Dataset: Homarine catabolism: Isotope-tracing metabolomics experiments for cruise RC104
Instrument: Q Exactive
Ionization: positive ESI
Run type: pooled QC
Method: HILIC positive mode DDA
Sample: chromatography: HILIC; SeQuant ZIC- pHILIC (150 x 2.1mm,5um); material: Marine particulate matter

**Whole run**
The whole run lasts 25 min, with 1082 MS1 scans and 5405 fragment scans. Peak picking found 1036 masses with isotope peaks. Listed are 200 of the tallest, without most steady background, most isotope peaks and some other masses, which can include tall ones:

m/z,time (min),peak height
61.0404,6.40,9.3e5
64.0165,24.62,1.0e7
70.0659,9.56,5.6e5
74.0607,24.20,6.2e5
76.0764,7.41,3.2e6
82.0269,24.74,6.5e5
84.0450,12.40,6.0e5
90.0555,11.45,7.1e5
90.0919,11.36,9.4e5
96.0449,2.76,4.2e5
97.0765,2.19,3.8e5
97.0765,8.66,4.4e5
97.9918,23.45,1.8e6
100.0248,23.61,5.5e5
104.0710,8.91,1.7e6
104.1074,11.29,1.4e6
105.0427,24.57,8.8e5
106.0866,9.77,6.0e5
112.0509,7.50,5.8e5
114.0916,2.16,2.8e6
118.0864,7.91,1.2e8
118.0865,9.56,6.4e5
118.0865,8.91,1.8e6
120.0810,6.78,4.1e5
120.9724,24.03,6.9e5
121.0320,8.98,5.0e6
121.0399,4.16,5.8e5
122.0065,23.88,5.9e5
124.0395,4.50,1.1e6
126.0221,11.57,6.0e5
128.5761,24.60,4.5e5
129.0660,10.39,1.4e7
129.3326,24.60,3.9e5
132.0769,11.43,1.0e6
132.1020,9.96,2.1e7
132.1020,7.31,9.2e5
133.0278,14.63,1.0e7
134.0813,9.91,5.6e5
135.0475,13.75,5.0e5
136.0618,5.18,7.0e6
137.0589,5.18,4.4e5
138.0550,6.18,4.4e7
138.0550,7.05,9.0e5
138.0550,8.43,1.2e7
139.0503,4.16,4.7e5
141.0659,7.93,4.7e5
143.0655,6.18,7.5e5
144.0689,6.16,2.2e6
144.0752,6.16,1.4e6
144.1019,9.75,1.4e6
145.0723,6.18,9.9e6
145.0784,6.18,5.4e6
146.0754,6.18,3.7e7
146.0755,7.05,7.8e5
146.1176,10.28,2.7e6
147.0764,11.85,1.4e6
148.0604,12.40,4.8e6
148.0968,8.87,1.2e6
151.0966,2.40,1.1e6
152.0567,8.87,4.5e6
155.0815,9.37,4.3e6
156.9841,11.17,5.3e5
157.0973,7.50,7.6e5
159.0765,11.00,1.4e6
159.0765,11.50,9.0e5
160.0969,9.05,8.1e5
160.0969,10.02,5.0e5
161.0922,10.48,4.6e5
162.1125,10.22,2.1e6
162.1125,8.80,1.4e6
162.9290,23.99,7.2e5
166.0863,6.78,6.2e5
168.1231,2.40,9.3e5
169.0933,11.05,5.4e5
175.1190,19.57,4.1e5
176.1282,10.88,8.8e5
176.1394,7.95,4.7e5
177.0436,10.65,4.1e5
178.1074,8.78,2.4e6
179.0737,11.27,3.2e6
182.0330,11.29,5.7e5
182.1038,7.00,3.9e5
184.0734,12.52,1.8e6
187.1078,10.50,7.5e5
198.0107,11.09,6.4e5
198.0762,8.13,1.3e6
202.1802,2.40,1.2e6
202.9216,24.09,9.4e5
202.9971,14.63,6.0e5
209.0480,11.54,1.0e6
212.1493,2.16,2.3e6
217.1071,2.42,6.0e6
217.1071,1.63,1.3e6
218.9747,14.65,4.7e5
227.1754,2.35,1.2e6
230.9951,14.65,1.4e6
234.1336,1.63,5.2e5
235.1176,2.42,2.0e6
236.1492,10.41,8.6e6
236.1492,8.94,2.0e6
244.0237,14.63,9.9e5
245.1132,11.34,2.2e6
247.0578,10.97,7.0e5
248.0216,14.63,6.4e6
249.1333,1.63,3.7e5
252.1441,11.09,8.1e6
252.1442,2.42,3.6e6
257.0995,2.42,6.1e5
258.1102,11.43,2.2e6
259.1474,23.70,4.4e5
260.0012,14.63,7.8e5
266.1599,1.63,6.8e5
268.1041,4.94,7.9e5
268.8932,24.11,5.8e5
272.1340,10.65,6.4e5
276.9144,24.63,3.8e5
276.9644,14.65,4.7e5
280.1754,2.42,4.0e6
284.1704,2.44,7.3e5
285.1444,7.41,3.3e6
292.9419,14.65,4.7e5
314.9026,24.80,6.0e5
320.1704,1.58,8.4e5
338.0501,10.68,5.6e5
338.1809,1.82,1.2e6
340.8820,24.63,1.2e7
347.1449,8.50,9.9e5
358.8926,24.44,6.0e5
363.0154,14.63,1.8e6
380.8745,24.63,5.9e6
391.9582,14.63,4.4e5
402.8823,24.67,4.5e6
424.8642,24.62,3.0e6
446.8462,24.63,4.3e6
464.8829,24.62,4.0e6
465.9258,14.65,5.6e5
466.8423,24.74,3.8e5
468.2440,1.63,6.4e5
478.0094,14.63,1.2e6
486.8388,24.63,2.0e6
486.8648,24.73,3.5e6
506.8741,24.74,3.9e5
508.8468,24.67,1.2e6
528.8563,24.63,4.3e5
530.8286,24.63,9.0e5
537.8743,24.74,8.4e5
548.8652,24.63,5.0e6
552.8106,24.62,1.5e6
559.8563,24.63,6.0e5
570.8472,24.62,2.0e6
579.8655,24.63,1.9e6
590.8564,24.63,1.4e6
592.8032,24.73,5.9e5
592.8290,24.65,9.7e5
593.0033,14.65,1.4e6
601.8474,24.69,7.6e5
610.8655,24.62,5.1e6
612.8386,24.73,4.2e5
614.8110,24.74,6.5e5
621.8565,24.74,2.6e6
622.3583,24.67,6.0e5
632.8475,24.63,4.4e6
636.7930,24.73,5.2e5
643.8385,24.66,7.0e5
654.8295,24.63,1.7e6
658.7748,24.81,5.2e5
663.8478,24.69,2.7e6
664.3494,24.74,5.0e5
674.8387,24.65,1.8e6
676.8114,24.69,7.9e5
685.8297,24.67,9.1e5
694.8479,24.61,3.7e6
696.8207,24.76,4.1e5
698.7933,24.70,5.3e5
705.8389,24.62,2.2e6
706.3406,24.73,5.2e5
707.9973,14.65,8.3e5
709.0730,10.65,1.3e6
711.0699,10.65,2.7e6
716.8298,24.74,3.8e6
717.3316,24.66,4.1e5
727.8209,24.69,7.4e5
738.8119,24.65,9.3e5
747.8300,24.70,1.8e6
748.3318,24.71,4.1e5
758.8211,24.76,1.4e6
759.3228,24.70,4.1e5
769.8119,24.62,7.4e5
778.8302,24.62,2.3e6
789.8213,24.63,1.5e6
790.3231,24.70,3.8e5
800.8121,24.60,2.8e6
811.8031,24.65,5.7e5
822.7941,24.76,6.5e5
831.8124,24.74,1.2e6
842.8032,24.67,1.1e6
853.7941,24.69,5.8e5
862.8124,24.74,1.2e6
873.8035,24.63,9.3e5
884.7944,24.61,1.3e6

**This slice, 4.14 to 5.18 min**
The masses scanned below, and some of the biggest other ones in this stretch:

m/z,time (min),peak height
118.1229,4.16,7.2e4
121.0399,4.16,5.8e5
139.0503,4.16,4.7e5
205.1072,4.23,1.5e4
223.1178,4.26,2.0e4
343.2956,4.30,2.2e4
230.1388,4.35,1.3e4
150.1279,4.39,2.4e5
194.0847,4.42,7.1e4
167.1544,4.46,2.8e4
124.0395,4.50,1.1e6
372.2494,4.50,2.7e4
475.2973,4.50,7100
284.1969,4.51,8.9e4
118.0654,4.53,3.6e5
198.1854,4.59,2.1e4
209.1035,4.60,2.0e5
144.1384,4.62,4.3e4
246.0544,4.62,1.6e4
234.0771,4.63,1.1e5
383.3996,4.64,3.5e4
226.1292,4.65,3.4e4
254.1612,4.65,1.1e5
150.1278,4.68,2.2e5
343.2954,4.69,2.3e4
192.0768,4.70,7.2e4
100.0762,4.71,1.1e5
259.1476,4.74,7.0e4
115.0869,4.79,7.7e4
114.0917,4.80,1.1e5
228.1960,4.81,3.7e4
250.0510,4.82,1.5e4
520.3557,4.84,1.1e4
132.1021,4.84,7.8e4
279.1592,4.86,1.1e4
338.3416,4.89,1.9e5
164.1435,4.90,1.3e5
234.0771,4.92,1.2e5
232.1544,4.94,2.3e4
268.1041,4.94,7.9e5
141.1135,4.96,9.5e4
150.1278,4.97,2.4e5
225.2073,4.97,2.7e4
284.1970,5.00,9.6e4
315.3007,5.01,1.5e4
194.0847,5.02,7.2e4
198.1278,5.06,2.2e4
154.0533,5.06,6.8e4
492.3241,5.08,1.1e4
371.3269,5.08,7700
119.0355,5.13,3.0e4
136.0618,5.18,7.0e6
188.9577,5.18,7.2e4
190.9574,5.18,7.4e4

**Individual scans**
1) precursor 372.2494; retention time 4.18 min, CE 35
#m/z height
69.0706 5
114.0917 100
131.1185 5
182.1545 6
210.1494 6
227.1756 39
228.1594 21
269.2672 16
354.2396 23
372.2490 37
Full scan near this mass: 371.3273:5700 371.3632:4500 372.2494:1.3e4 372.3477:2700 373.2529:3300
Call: Likely formula C18H33N3O5 ([M+H]+, ion C18H34N3O5+).
Possible structures for C18H33N3O5 [M+H]+ (probability):
NC(=O)CCCCCNC(=O)CCCCCNC(=O)CCCCC(=O)O (in silico): 12%
CC(=O)CCC(NC(=O)CCCCCNC(=O)CCCCCN)C(=O)O (in silico): 3%
none of these: 85%
Peak assignments:
m/z 69.0706 C5H9+
m/z 114.0917 C6H12NO+
m/z 131.1185 C6H15N2O+
m/z 182.1545 C11H20NO+
m/z 210.1494 C12H20NO2+
m/z 227.1756 C12H23N2O2+
m/z 228.1594 C12H22NO3+
m/z 354.2396 C18H32N3O4+ (H2O lost)
m/z 372.2490 precursor

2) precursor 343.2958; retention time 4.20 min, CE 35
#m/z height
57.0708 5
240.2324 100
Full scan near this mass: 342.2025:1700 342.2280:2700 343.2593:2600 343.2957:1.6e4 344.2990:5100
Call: [M]+, C19H39N2O3, C(CCCCCCC)CCCC(=O)NCCC[N+](C)(C)CC(=O)O, Lauramidopropyl betaine [level 2] The spectrum does not place double bonds or branches. Class: Carboxylic acids and derivatives.
Peak assignments:
m/z 57.0708 C4H9+
m/z 240.2324 C15H30NO+

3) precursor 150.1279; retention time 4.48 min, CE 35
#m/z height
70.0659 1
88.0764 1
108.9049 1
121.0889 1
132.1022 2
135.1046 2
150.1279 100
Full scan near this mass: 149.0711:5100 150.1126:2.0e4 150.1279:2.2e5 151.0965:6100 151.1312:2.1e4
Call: Ion formula C10H16N+; adduct and structure open.

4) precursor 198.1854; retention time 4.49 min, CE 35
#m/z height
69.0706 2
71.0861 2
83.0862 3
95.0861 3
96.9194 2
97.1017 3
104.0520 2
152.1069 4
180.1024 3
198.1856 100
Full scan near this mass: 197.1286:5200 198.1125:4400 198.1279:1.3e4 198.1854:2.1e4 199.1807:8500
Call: Ion formula C12H24NO+; adduct and structure open. The spectrum may be mixed.

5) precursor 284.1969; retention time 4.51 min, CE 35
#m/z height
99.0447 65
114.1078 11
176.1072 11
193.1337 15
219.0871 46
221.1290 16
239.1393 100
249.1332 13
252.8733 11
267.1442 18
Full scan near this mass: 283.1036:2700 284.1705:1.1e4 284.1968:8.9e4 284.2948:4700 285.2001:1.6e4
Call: Tentative composition C14H26N3O3+. This scan alone may not settle the call.
Peak assignments:
m/z 99.0447 C5H7O2+
m/z 176.1072 C11H14NO+
m/z 193.1337 C11H17N2O+ (C3H9NO2 lost)
m/z 221.1290 C12H17N2O2+
m/z 239.1393 C12H19N2O3+ (C2H7N lost)

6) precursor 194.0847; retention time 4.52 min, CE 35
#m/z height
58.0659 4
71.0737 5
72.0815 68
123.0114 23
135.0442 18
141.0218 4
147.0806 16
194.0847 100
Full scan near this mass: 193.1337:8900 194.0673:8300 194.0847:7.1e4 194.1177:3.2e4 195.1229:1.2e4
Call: Tentative composition C7H16NO3S+.
Peak assignments:
m/z 58.0659 C3H8N+
m/z 72.0815 C4H10N+
m/z 123.0114 C3H7O3S+ (C4H9N lost)
m/z 194.0847 precursor

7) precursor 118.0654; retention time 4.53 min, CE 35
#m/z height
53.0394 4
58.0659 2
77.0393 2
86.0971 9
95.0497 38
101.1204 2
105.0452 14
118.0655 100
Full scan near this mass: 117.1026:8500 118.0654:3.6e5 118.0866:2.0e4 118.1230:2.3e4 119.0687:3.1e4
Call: Tentative composition C8H8N+.

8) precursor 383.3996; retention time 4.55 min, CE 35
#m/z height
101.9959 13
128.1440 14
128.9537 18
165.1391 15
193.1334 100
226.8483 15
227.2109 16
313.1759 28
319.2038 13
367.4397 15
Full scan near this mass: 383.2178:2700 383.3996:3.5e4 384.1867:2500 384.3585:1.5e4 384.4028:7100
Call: Low-mass fragments fit 165.1391 C10H17N2+, 128.1440 C8H18N+.

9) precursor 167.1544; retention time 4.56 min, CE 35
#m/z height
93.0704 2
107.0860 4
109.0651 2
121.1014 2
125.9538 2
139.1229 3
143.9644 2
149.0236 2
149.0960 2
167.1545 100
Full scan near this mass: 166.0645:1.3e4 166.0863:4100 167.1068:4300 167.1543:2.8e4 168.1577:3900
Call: Tentative composition C10H19N2+.
Possible structures for C10H18N2 [M+H]+ (probability):
2-[(E)-but-2-enyl]-3,4,5,6-tetrahydro-2H-azepin-7-amine, CC=CCC1CCCCC(N)=N1: 29%
adamantane-1,2-diamine, NC1C2CC3CC(C2)CC1(N)C3: 7%
1,2,3,4-tetramethyl-2,3-diazabicyclo[2.2.2]oct-5-ene, CN1N(C)C2(C)C=CC1(C)CC2: 6%
none of these: 58%
Peak assignments:
m/z 93.0704 C7H9+ (C3H10N2 lost)
m/z 107.0860 C8H11+ (C2H8N2 lost)
m/z 121.1014 C9H13+ (CH6N2 lost)
m/z 139.1229 C8H15N2+ (C2H4 lost)
m/z 167.1545 precursor

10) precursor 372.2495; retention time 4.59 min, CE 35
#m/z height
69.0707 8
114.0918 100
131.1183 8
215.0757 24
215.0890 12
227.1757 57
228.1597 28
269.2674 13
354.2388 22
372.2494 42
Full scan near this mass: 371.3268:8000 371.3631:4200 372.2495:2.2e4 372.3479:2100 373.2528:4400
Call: Likely formula C18H33N3O5 ([M+H]+, ion C18H34N3O5+).
Possible structures for C18H33N3O5 [M+H]+ (probability):
NC(=O)CCCCCNC(=O)CCCCCNC(=O)CCCCC(=O)O (in silico): 12%
CC(=O)CCC(NC(=O)CCCCCNC(=O)CCCCCN)C(=O)O (in silico): 3%
none of these: 85%
Peak assignments:
m/z 69.0707 C5H9+
m/z 114.0918 C6H12NO+
m/z 131.1183 C6H15N2O+
m/z 227.1757 C12H23N2O2+
m/z 228.1597 C12H22NO3+
m/z 372.2494 precursor

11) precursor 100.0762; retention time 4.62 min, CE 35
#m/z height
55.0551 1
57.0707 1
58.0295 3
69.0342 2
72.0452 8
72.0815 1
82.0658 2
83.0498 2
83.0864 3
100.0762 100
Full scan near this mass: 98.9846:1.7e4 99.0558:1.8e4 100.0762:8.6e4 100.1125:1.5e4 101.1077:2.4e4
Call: Likely formula C5H9NO ([M+H]+, ion C5H10NO+).
Possible structures for C5H9NO [M+H]+ (probability):
Butyl isocyanate, CCCCN=C=O: 8%
4-ethylazetidin-2-one, CCC1CC(=O)N1: 7%
none of these: 85%
Peak assignments:
m/z 55.0551 C4H7+ (CH3NO lost)
m/z 57.0707 C4H9+ (HNCO lost)
m/z 58.0295 C2H4NO+ (C3H6 lost)
m/z 69.0342 C4H5O+ (CH5N lost)
m/z 72.0452 C3H6NO+ (C2H4 lost)
m/z 72.0815 C4H10N+ (CO lost)
m/z 82.0658 C5H8N+ (H2O lost)
m/z 83.0498 C5H7O+ (NH3 lost)
m/z 100.0762 precursor

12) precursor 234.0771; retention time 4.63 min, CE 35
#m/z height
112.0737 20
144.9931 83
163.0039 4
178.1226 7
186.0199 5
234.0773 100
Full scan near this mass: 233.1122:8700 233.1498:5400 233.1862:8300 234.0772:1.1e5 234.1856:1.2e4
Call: Tentatively C[N+](C)(CCO)CCCS(=O)(=O)[O-] (C7H17NO4S, [M+Na]+). Class: Organic sulfonic acids and derivatives.
Possible structures for C7H17NO4S [M+Na]+ (probability):
C[N+](C)(CCO)CCCS(=O)(=O)[O-]: 54%
none of these: 46%
Peak assignments:
m/z 112.0737 C4H11NNaO+
m/z 144.9931 C3H6NaO3S+ (C4H11NO lost)
m/z 163.0039 C3H8NaO4S+ (C4H9N lost)
m/z 234.0773 precursor

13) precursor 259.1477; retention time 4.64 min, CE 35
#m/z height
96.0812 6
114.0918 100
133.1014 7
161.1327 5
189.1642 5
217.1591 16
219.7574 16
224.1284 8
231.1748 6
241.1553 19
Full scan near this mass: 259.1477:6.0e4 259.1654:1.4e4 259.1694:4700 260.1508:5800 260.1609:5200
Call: Tentative formulas, best first: C12H23N2O2S+ 0.34. Low-mass fragments fit 133.1014 C10H13+, 114.0918 C6H12NO+, 96.0812 C6H10N+.

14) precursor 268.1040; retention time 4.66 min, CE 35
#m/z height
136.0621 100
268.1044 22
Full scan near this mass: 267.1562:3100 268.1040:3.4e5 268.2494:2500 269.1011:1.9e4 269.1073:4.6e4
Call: Ion formula C10H14N5O4+; adduct and structure open. This scan alone may not settle the call.
Possible structures for C10H13N5O4 [M+H]+ (probability):
2-(hydroxymethyl)-5-(2-imino-1H-purin-9-yl)oxolane-3,4-diol, N=c1nc2c(c[nH]1)ncn2C1OC(CO)C(O)C1O: 11%
Adenosine, Nc1ncnc2c1ncn2C1OC(CO)C(O)C1O: 6%
2-(6-aminopurin-9-yl)-5-methoxyoxolane-3,4-diol, COC1OC(n2cnc3c(N)ncnc32)C(O)C1O: 6%
none of these: 77%
Peak assignments:
m/z 136.0621 C5H6N5+
m/z 268.1044 precursor

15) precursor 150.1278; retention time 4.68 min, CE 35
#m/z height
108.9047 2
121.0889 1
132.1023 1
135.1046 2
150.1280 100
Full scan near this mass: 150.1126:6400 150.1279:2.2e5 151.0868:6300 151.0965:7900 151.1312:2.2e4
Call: Ion formula C10H16N+; adduct and structure open.

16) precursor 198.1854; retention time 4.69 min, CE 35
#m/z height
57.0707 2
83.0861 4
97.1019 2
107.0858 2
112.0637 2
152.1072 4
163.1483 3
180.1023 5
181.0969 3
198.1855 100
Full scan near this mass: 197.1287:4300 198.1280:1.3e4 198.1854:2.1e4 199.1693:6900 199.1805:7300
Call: Tentative composition C12H24NO+.

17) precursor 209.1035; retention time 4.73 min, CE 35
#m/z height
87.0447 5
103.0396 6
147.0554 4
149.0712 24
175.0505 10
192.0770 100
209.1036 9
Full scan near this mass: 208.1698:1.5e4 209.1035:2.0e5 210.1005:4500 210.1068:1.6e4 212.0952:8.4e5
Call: Ion formula C9H13N4O2+; adduct and structure open.
Peak assignments:
m/z 87.0447 C4H7O2+
m/z 147.0554 C8H7N2O+ (CH6N2O lost)
m/z 149.0712 C8H9N2O+ (CH4N2O lost)
m/z 192.0770 C9H10N3O2+ (NH3 lost)
m/z 209.1036 precursor

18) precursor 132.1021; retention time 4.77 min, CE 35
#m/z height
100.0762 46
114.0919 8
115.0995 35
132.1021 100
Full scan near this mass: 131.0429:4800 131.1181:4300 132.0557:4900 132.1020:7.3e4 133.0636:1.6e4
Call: Likely formula C6H13NO2 ([M+H]+, ion C6H14NO2+).
Possible structures for C6H13NO2 [M+H]+ (probability):
4-ethyl-4-oxidomorpholin-4-ium, CC[N+]1([O-])CCOCC1: 19%
1-nitrohexane, CCCCCC[N+](=O)[O-]: 4%
none of these: 77%
Peak assignments:
m/z 100.0762 C5H10NO+ (CH4O lost)
m/z 114.0919 C6H12NO+ (H2O lost)
m/z 132.1021 precursor

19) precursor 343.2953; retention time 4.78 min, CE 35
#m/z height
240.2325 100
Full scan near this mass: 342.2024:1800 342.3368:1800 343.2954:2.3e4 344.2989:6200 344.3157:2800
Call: Neutral formula C19H38N2O3 ([M+H]+); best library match Lauramidopropyl betaine, SMILES CCCCCCCCCCCC(=O)NCCC[N+](C)(C)CC(=O)[O-]. The spectrum does not place double bonds or branches. Compound class: Organic acids and derivatives / Carboxylic acids and derivatives.
Peak assignments:
m/z 240.2325 C15H30NO+

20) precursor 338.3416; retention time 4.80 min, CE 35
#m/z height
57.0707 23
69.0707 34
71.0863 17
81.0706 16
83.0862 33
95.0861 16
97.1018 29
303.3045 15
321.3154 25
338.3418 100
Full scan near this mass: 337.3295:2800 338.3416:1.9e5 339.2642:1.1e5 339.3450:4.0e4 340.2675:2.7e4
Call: Likely formula C22H43NO ([M+H]+, ion C22H44NO+). Class: Fatty Acyls.
Peak assignments:
m/z 57.0707 C4H9+
m/z 69.0707 C5H9+
m/z 71.0863 C5H11+
m/z 81.0706 C6H9+
m/z 83.0862 C6H11+
m/z 95.0861 C7H11+
m/z 97.1018 C7H13+
m/z 321.3154 C22H41O+ (NH3 lost)
m/z 338.3418 precursor

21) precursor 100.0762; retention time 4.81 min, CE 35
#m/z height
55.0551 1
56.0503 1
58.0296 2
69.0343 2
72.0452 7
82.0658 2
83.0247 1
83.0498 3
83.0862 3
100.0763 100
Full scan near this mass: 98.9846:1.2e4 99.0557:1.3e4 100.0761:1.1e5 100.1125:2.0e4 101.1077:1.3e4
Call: Likely formula C5H9NO ([M+H]+, ion C5H10NO+).
Possible structures for C5H9NO [M+H]+ (probability):
Butyl isocyanate, CCCCN=C=O: 8%
4-ethylazetidin-2-one, CCC1CC(=O)N1: 7%
none of these: 85%
Peak assignments:
m/z 55.0551 C4H7+ (CH3NO lost)
m/z 56.0503 C3H6N+ (C2H4O lost)
m/z 58.0296 C2H4NO+ (C3H6 lost)
m/z 69.0343 C4H5O+ (CH5N lost)
m/z 72.0452 C3H6NO+ (C2H4 lost)
m/z 82.0658 C5H8N+ (H2O lost)
m/z 83.0498 C5H7O+ (NH3 lost)
m/z 100.0763 precursor

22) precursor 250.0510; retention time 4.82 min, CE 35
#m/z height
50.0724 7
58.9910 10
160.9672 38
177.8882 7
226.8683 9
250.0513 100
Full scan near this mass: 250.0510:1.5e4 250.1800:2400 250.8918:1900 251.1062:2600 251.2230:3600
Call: Reads as inorganic or metal-containing ion.

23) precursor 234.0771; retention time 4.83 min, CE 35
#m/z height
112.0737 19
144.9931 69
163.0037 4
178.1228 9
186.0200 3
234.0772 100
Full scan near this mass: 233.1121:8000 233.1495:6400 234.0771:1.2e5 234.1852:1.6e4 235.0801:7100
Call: Tentatively C[N+](C)(CCO)CCCS(=O)(=O)[O-] (C7H17NO4S, [M+Na]+). Class: Organic sulfonic acids and derivatives.
Possible structures for C7H17NO4S [M+Na]+ (probability):
C[N+](C)(CCO)CCCS(=O)(=O)[O-]: 54%
none of these: 46%
Peak assignments:
m/z 112.0737 C4H11NNaO+
m/z 144.9931 C3H6NaO3S+ (C4H11NO lost)
m/z 163.0037 C3H8NaO4S+ (C4H9N lost)
m/z 234.0772 precursor

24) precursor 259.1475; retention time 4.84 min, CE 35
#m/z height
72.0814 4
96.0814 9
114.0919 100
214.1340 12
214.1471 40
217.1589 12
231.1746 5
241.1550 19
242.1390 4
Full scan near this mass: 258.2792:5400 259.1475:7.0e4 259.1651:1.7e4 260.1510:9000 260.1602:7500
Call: Low-mass fragments fit 114.0919 C6H12NO+, 96.0814 C6H10N+.

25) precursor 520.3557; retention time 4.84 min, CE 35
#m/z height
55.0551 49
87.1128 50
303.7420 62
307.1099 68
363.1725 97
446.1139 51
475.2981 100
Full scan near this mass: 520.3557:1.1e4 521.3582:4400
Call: Tentatively bis(2,4-ditert-butylphenyl) ethyl phosphate, CCOP(=O)(Oc1ccc(C(C)(C)C)cc1C(C)(C)C)Oc1ccc(C(C)(C)C)cc1C(C)(C)C (C30H47O4P, [M+NH4]+). This scan alone may not settle the call.
Possible structures for C30H47O4P [M+NH4]+ (probability):
bis(2,4-ditert-butylphenyl) ethyl phosphate, CCOP(=O)(Oc1ccc(C(C)(C)C)cc1C(C)(C)C)Oc1ccc(C(C)(C)C)cc1C(C)(C)C: 70%
none of these: 30%
Peak assignments:
m/z 55.0551 C4H7+
m/z 307.1099 C16H20O4P+
m/z 363.1725 C20H28O4P+
m/z 475.2981 C28H44O4P+ (C2H7N lost)

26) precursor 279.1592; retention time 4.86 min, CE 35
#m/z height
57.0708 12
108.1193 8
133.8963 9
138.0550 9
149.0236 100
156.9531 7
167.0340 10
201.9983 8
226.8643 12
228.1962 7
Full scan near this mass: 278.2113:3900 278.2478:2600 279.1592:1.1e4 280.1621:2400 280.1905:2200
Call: Likely formula C16H22O4 ([M+H]+, ion C16H23O4+). Class: Benzene and substituted derivatives. This scan alone may not settle the call.
Peak assignments:
m/z 57.0708 C4H9+
m/z 149.0236 C8H5O3+
m/z 167.0340 C8H7O4+

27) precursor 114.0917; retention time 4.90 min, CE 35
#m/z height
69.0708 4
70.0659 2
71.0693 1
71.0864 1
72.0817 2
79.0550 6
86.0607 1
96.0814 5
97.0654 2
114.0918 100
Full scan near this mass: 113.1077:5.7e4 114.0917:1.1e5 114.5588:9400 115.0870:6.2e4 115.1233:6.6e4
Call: Likely formula C6H11NO ([M+H]+, ion C6H12NO+).
Possible structures for C6H11NO [M+H]+ (probability):
Caprolactam, OC1=NCCCCC1: 35%
none of these: 65%
Peak assignments:
m/z 69.0708 C5H9+ (CH3NO lost)
m/z 70.0659 C4H8N+ (C2H4O lost)
m/z 71.0864 C5H11+ (HNCO lost)
m/z 72.0817 C4H10N+ (C2H2O lost)
m/z 79.0550 C6H7+ (H2O + NH3 lost)
m/z 86.0607 C4H8NO+ (C2H4 lost)
m/z 96.0814 C6H10N+ (H2O lost)
m/z 97.0654 C6H9O+ (NH3 lost)
m/z 114.0918 precursor

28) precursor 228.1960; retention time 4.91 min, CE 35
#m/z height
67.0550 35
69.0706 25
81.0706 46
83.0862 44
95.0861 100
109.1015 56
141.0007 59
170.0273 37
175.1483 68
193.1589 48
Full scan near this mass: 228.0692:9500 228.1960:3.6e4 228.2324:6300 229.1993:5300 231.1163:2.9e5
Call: Likely formula C13H25NO2 ([M+H]+, ion C13H26NO2+).
Possible structures for C13H25NO2 [M+H]+ (probability):
13-aminotridec-8-enoic acid, NCCCCC=CCCCCCCC(=O)O: 33%
none of these: 67%
Peak assignments:
m/z 67.0550 C5H7+
m/z 69.0706 C5H9+
m/z 81.0706 C6H9+
m/z 83.0862 C6H11+
m/z 95.0861 C7H11+
m/z 109.1015 C8H13+
m/z 175.1483 C13H19+ (2 H2O + NH3 lost)
m/z 193.1589 C13H21O+ (H2O + NH3 lost)

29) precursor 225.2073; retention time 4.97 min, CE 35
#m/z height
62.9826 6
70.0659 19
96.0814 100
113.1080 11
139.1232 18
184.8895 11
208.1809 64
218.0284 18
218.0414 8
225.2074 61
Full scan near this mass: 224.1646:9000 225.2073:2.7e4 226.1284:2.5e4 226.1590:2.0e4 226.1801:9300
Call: Likely formula C12H24N4 ([M+H]+, ion C12H25N4+).
Possible structures for C12H24N4 [M+H]+ (probability):
CC1CC2NC(C)NC3NC(C)CC(N1)C23: 14%
5,12-dimethyl-1,4,8,11-tetrazacyclotetradeca-4,11-diene, CC1=NCCNCCC(C)=NCCNCC1: 10%
CC1CC2NC(C)CC3NC(C)CC(N1)N32: 4%
none of these: 72%
Peak assignments:
m/z 70.0659 C4H8N+
m/z 96.0814 C6H10N+
m/z 113.1080 C6H13N2+
m/z 139.1232 C8H15N2+ (C4H10N2 lost)
m/z 208.1809 C12H22N3+ (NH3 lost)
m/z 225.2074 precursor

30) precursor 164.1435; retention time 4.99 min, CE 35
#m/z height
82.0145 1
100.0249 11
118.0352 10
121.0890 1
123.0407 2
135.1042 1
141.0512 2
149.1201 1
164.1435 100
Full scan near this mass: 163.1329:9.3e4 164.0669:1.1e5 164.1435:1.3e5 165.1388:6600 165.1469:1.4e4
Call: Tentative composition C11H18N+.

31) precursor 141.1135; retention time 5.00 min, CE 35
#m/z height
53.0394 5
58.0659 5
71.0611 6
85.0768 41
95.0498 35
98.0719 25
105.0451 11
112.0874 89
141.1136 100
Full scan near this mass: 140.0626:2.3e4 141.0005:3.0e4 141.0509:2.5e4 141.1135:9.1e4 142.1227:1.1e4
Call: Tentatively Methenamine, C1N2CN3CN1CN(C2)C3 (C6H12N4, [M+H]+). Class: Diazinanes.
Possible structures for C6H12N4 [M+H]+ (probability):
Methenamine, C1N2CN3CN1CN(C2)C3: 62%
1,3,5,7-tetrazatricyclo[5.1.1.13,5]decane, C1N2CN1CN1CN(C1)C2: 16%
1,2,3,4,5,6,7,8-octahydropyrazino[2,3-b]pyrazine, C1CNC2=C(N1)NCCN2: 4%
none of these: 18%
Peak assignments:
m/z 53.0394 C4H5+ (C2H8N4 lost)
m/z 58.0659 C3H8N+ (C3H5N3 lost)
m/z 71.0611 C3H7N2+ (C3H6N2 lost)
m/z 85.0768 C4H9N2+ (C2H4N2 lost)
m/z 98.0719 C4H8N3+ (C2H5N lost)
m/z 112.0874 C5H10N3+ (CH3N lost)
m/z 141.1136 precursor

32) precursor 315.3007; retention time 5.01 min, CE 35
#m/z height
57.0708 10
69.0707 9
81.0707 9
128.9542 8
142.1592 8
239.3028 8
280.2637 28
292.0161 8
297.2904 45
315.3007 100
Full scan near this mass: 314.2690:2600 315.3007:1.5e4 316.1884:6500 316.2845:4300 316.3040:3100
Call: Tentative composition C18H39N2O2+.
Peak assignments:
m/z 57.0708 C4H9+
m/z 69.0707 C5H9+
m/z 81.0707 C6H9+
m/z 142.1592 C9H20N+
m/z 280.2637 C18H34NO+ (H2O + NH3 lost)
m/z 297.2904 C18H37N2O+ (H2O lost)
m/z 315.3007 precursor

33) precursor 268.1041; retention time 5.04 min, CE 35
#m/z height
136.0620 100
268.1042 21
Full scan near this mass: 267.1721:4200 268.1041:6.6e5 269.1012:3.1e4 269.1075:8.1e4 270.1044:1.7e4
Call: Ion formula C10H14N5O4+; adduct and structure open. This scan alone may not settle the call.
Possible structures for C10H13N5O4 [M+H]+ (probability):
2-(hydroxymethyl)-5-(2-imino-1H-purin-9-yl)oxolane-3,4-diol, N=c1nc2c(c[nH]1)ncn2C1OC(CO)C(O)C1O: 11%
Adenosine, Nc1ncnc2c1ncn2C1OC(CO)C(O)C1O: 6%
2-(6-aminopurin-9-yl)-5-methoxyoxolane-3,4-diol, COC1OC(n2cnc3c(N)ncnc32)C(O)C1O: 6%
Nc1nncc2c1ncn2C1OC(CO)C(O)C1O: 3%
none of these: 74%
Peak assignments:
m/z 136.0620 C5H6N5+
m/z 268.1042 precursor

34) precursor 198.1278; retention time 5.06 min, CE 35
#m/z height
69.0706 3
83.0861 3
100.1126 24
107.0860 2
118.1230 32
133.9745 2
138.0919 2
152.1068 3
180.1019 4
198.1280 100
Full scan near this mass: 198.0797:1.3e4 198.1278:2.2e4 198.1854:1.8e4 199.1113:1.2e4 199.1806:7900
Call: Ion formula C14H16N+; adduct and structure open. The spectrum may be mixed.

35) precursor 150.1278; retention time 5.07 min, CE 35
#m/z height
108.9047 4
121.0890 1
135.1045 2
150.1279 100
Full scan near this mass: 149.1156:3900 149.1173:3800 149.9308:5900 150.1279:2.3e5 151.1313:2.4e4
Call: Ion formula C10H16N+; adduct and structure open.

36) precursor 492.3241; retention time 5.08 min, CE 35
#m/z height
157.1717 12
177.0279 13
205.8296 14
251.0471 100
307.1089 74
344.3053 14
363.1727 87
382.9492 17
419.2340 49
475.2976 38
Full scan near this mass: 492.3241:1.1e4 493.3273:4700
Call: Ion formula C28H47NO4P+; adduct and structure open. This scan alone may not settle the call.

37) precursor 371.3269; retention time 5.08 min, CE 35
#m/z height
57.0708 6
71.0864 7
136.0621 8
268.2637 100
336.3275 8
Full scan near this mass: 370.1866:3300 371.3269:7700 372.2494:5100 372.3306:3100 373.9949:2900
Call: Ion formula C21H43N2O3+; adduct and structure open.
Peak assignments:
m/z 57.0708 C4H9+
m/z 71.0864 C5H11+
m/z 268.2637 C17H34NO+

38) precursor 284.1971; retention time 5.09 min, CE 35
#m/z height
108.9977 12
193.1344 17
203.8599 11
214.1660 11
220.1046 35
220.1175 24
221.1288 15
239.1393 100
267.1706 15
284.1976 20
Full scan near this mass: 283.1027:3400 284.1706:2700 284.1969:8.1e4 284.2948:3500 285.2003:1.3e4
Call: Tentative composition C14H26N3O3+.
Peak assignments:
m/z 193.1344 C11H17N2O+ (C3H9NO2 lost)
m/z 221.1288 C12H17N2O2+
m/z 239.1393 C12H19N2O3+ (C2H7N lost)
m/z 267.1706 C14H23N2O3+ (NH3 lost)
m/z 284.1976 precursor

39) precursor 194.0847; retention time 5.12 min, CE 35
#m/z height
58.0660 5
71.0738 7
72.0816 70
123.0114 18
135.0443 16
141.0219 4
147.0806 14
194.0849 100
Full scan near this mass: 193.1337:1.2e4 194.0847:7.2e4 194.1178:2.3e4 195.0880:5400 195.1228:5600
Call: Tentative composition C7H16NO3S+.
Peak assignments:
m/z 58.0660 C3H8N+
m/z 72.0816 C4H10N+
m/z 123.0114 C3H7O3S+ (C4H9N lost)
m/z 194.0849 precursor

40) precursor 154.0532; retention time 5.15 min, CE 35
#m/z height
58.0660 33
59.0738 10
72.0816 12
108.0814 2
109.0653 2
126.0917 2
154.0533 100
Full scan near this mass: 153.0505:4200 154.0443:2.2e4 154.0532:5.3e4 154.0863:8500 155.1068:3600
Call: No annotation.

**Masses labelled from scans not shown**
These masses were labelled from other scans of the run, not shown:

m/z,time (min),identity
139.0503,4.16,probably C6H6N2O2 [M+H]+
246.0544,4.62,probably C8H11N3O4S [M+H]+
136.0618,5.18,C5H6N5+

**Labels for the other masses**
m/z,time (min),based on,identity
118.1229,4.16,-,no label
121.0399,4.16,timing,probably [M+H-H2O]+ of the molecule that gives 139.0503 (C6H6N2O2)
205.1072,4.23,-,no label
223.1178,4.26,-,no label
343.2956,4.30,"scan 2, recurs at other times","putatively Lauramidopropyl betaine or an isomer, C19H39N2O3 [M]+, usually a lab contaminant (perhaps background, or a peak's tail)"
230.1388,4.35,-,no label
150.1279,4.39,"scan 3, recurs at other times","probably C10H16N+ (perhaps background, or a peak's tail)"
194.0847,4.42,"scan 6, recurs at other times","tentatively C7H16NO3S+ (perhaps background, or a peak's tail)"
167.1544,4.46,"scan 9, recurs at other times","tentatively C10H19N2+ (perhaps background, or a peak's tail)"
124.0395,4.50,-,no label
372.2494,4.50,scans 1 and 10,probably C18H33N3O5 [M+H]+
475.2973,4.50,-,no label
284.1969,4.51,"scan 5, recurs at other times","tentatively C14H26N3O3+ (perhaps background, or a peak's tail)"
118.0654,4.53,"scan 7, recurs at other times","tentatively C8H8N+ (perhaps background, or a peak's tail)"
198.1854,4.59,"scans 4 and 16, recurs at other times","probably C12H24NO+ (the spectrum may be mixed) (perhaps background, or a peak's tail)"
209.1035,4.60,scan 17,"C9H13N4O2+, which with 226.1292 and 192.0768 fits [M+H]+ of C9H12N4O2"
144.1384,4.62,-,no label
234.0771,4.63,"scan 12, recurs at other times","tentatively C[N+](C)(CCO)CCCS(=O)(=O)[O-], C7H17NO4S [M+Na]+, usually a lab contaminant (perhaps background, or a peak's tail)"
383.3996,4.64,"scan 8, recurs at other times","no label (perhaps background, or a peak's tail)"
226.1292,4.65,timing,probably [M+NH4]+ of the molecule that gives 209.1035 (C9H12N4O2)
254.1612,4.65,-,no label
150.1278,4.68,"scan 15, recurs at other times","probably C10H16N+ (perhaps background, or a peak's tail)"
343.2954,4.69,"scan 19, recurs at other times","putatively Lauramidopropyl betaine or an isomer, C19H38N2O3 [M+H]+, usually a lab contaminant (perhaps background, or a peak's tail)"
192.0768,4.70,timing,probably [M+H-NH3]+ of the molecule that gives 209.1035 (C9H12N4O2)
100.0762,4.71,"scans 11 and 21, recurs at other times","probably C5H9NO [M+H]+ (perhaps background, or a peak's tail)"
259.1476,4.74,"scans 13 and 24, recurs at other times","no label (perhaps background, or a peak's tail)"
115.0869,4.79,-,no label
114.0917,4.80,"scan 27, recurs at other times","probably C6H11NO [M+H]+ (perhaps background, or a peak's tail)"
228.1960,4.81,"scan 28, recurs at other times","probably C13H25NO2 [M+H]+ (perhaps background, or a peak's tail)"
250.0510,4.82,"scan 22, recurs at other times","probably an inorganic or metal-containing ion (perhaps background, or a peak's tail)"
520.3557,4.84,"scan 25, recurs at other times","tentatively bis(2,4-ditert-butylphenyl) ethyl phosphate, C30H47O4P [M+NH4]+, usually a lab contaminant (perhaps background, or a peak's tail)"
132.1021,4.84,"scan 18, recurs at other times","probably C6H13NO2 [M+H]+ (perhaps background, or a peak's tail)"
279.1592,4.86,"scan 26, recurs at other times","probably C16H22O4 [M+H]+ (perhaps background, or a peak's tail)"
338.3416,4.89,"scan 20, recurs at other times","probably C22H43NO [M+H]+ (perhaps background, or a peak's tail)"
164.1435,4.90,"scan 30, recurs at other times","tentatively C11H18N+ (perhaps background, or a peak's tail)"
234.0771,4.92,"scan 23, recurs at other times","tentatively C[N+](C)(CCO)CCCS(=O)(=O)[O-], C7H17NO4S [M+Na]+, usually a lab contaminant (perhaps background, or a peak's tail)"
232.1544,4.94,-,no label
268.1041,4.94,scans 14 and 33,probably C10H14N5O4+
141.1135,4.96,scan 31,"tentatively Methenamine, C6H12N4 [M+H]+, usually a lab contaminant"
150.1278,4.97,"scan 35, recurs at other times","probably C10H16N+ (perhaps background, or a peak's tail)"
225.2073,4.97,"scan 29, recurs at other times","probably C12H24N4 [M+H]+ (perhaps background, or a peak's tail)"
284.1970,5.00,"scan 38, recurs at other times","tentatively C14H26N3O3+ (perhaps background, or a peak's tail)"
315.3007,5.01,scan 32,tentatively C18H39N2O2+
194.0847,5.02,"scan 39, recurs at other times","tentatively C7H16NO3S+ (perhaps background, or a peak's tail)"
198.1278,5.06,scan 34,probably C14H16N+ (the spectrum may be mixed)
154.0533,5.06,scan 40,no label
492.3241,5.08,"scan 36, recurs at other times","probably C28H47NO4P+ (perhaps background, or a peak's tail)"
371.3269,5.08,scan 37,C21H43N2O3+
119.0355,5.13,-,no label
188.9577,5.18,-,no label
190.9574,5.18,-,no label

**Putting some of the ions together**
- At 4.16 min, 2 masses probably come from one molecule, C6H6N2O2: 139.0503 [M+H]+ and 121.0399 [M+H-H2O]+.
- At 4.60 min, 3 masses probably come from one molecule, C9H12N4O2: 209.1035 [M+H]+, 226.1292 [M+NH4]+ and 192.0768 [M+H-NH3]+.